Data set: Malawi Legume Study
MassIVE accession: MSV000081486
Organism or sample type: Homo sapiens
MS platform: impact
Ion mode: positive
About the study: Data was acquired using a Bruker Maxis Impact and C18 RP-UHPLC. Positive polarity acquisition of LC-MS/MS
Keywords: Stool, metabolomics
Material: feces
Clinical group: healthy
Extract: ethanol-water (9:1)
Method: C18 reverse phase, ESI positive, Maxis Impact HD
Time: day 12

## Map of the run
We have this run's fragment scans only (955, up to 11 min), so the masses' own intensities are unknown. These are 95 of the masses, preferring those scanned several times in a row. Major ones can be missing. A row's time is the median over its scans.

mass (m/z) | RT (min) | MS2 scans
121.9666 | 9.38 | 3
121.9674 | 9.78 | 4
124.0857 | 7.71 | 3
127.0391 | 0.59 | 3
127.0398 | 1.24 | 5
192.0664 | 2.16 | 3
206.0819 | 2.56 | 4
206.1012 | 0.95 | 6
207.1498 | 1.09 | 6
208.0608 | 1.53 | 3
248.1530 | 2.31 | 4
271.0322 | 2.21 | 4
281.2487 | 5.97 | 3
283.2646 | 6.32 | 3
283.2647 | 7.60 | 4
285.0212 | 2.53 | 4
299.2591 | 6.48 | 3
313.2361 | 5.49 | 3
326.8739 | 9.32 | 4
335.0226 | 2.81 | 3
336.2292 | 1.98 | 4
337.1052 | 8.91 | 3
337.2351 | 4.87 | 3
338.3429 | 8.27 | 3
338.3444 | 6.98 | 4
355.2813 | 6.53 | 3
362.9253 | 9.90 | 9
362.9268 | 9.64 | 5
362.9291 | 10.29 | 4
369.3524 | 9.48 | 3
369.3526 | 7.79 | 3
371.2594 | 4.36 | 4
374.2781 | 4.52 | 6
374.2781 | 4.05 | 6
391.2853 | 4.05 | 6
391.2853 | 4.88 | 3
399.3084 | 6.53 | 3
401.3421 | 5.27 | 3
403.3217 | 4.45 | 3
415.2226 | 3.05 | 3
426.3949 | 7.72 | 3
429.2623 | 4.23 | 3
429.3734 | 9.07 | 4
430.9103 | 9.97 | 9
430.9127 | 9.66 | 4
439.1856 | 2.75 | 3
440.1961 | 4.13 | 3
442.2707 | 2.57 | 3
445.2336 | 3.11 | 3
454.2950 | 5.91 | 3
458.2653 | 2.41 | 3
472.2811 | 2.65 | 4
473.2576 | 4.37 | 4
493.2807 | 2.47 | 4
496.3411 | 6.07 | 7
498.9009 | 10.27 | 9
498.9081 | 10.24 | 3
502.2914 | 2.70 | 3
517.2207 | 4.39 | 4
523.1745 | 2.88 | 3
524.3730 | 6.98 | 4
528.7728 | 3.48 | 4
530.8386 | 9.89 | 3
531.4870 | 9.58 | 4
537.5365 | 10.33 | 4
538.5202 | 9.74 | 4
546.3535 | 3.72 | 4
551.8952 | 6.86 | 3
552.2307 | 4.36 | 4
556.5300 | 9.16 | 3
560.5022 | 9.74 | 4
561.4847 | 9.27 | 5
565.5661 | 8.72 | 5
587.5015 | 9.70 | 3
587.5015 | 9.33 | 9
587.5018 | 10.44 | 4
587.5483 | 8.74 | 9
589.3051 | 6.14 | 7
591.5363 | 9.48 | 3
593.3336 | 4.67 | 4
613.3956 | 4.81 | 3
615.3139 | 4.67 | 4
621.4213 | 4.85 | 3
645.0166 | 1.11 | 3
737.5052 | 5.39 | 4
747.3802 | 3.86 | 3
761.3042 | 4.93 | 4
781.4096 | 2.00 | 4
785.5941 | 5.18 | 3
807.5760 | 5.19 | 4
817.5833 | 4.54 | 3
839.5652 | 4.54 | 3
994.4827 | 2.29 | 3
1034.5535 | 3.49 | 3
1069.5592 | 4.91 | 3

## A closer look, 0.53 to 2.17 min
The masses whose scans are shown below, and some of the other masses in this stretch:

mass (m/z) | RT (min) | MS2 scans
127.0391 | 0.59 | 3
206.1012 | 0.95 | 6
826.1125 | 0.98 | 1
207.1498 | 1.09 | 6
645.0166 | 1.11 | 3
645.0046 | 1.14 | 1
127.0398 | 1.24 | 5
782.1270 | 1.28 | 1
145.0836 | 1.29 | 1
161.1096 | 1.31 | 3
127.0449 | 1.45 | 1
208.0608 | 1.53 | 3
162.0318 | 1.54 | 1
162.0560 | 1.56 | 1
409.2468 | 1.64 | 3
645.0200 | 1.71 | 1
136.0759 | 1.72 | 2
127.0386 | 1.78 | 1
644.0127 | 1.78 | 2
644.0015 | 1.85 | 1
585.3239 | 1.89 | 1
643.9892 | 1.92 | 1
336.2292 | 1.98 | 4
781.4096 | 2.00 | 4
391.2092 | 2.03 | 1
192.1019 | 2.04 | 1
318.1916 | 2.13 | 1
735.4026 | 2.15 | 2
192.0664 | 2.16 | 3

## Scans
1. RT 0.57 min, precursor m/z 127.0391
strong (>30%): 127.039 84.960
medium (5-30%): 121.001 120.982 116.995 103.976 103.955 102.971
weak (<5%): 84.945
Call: Ion formula probably C6H7O3+. This scan alone may not settle the call.

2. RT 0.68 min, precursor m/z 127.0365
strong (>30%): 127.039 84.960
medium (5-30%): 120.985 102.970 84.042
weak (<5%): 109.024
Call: Likely inorganic or metal-containing ion.

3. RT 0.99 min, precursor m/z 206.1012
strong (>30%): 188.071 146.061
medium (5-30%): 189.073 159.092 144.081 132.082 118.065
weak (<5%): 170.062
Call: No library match. Formula: undetermined. Small ions: 144.081 C10H10N+, 132.082 C9H10N+, 118.065 C8H8N+.

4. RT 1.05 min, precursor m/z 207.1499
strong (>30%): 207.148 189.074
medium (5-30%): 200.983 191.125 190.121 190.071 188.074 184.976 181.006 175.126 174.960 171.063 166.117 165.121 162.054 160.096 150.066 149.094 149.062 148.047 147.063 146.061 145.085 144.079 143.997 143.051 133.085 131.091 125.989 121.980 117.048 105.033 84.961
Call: Composition C12H19N2O+; not identified further. This scan alone may not settle the call. Some main peaks are unassigned, so the spectrum may be mixed.

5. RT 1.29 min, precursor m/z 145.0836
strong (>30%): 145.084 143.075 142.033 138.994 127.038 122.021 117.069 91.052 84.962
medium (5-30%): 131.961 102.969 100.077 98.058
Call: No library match. Formula: undetermined. Neutral losses: 3 H2O to 91.052. Small ions: 100.077 C5H10NO+.

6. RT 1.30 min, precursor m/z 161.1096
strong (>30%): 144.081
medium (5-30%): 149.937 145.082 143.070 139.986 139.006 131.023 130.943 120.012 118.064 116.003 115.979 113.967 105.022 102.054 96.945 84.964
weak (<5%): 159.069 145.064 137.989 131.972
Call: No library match. Formula: undetermined.

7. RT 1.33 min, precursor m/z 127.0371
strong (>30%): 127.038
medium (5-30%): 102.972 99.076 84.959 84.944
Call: Likely inorganic or metal-containing ion. This scan alone may not settle the call.

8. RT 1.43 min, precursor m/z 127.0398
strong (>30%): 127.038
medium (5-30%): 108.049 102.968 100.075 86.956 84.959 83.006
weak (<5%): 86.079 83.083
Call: Ion formula probably C6H7O3+. This scan alone may not settle the call.

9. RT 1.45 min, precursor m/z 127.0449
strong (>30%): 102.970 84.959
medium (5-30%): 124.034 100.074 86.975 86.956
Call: Likely inorganic or metal-containing ion. This scan alone may not settle the call.

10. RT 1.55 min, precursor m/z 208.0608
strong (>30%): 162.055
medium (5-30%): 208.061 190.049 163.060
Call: C10H10NO4+; most likely C10H9NO4 as [M+H]+. No structure assigned. This scan alone may not settle the call.
Annotated peaks: 162.055 C9H8NO2+ (CH2O2 lost); 208.061 C10H10NO4+ (precursor)
Structure candidates for C10H9NO4 [M+H]+, most likely first: 2-(6-hydroxy-2-oxo-1,3-dihydroindol-3-yl)acetic acid, O=C(O)CC1C(=O)Nc2cc(O)ccc21, p=15%; 2-(5-hydroxy-2-oxo-1,3-dihydroindol-3-yl)acetic acid, O=C(O)CC1C(=O)Nc2ccc(O)cc21 (in silico), p=6%; none of these, p=79%

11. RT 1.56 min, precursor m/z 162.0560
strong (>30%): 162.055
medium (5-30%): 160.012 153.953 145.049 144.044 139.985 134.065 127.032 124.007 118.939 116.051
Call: Composition C9H8NO2+; not identified further. This scan alone may not settle the call.

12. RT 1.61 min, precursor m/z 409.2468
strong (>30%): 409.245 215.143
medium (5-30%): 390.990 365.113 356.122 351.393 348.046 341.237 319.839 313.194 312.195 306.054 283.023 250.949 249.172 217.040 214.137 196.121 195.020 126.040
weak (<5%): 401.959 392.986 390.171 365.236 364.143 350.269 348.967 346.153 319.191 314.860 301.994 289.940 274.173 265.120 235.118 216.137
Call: Ion formula probably C20H33N4O5+. This scan alone may not settle the call.

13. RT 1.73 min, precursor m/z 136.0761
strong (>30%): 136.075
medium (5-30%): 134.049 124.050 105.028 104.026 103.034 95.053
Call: Ion formula probably C8H10NO+.

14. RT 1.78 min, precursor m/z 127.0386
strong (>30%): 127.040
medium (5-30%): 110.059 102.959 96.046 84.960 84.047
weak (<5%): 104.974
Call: Likely inorganic or metal-containing ion.

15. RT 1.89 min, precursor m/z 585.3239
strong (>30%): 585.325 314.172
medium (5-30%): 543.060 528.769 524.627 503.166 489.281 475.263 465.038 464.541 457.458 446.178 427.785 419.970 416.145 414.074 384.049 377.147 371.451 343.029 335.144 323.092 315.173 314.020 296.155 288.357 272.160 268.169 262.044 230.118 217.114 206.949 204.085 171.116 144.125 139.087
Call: C26H45N6O9+; most likely C26H44N6O9 as [M+H]+. No structure assigned. This scan alone may not settle the call.
Annotated peaks: 139.087 C7H11N2O+; 144.125 C5H14N5+; 230.118 C14H16NO2+; 268.169 C18H22NO+; 314.172 C14H24N3O5+; 335.144 C13H23N2O8+; 585.325 C26H45N6O9+ (precursor)
Structure candidates for C26H44N6O9 [M+H]+, most likely first: CC(N)C(=O)NC(C(=O)NC(C(=O)N1CCCC1C(=O)N1CCCC1C(=O)NC(C(=O)O)C(C)O)C(C)O)C(C)C (in silico), p=12%; none of these, p=88%

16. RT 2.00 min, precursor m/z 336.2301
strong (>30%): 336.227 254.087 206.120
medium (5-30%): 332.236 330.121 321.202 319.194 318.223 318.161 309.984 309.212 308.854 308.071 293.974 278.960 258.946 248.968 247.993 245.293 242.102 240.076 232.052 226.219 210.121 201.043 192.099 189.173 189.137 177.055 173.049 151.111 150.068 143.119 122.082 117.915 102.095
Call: Ion formula probably C18H30N3O3+. This scan alone may not settle the call. Some main peaks are unassigned, so the spectrum may be mixed.

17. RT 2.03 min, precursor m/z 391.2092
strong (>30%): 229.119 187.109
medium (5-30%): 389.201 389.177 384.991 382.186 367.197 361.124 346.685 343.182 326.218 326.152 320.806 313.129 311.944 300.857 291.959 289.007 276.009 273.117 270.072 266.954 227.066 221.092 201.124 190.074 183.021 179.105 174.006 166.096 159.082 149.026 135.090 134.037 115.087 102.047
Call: Ion formula probably C20H32NaO6+.
Annotated peaks: 179.105 C9H16NaO2+; 187.109 C11H16NaO+; 201.124 C12H18NaO+; 229.119 C13H18NaO2+

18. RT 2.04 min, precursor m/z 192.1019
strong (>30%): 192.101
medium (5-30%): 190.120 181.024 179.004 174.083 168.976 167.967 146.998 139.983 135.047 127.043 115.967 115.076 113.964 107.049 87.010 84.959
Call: Ion formula probably C11H14NO2+. This scan alone may not settle the call.

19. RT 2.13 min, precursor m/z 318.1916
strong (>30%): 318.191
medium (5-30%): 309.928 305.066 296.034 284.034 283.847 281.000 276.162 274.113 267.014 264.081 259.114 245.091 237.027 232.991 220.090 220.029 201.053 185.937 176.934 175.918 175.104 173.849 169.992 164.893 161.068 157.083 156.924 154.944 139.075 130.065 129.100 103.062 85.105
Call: Composition C15H28NO6+; not identified further. This scan alone may not settle the call.

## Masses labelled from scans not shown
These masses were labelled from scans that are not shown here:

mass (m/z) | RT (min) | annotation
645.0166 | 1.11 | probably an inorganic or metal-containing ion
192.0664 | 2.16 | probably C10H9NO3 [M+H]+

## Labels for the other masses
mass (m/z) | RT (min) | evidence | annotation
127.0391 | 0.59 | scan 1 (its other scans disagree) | tentatively C6H7O3+
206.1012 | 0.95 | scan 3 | unlabelled
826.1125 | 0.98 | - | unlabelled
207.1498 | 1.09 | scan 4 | probably C12H19N2O+ (the spectrum may be mixed)
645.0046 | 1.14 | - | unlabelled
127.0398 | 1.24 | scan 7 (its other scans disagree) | probably an inorganic or metal-containing ion
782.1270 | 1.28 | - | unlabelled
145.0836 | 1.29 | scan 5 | unlabelled
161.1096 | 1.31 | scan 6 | unlabelled
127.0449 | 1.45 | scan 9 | probably an inorganic or metal-containing ion
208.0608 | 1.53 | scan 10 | probably C10H9NO4 [M+H]+
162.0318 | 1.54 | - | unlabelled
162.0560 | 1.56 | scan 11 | probably C9H8NO2+
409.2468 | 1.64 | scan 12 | tentatively C20H33N4O5+
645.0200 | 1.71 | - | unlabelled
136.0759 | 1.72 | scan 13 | tentatively C8H10NO+
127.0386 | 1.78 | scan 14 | probably an inorganic or metal-containing ion
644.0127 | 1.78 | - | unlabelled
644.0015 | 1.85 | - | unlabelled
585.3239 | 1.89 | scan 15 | probably C26H44N6O9 [M+H]+
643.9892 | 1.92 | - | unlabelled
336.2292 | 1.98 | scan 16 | tentatively C18H30N3O3+ (the spectrum may be mixed)
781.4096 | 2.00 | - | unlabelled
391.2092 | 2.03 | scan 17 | tentatively C20H32NaO6+
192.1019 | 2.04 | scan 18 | tentatively C11H14NO2+
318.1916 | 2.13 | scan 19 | probably C15H28NO6+
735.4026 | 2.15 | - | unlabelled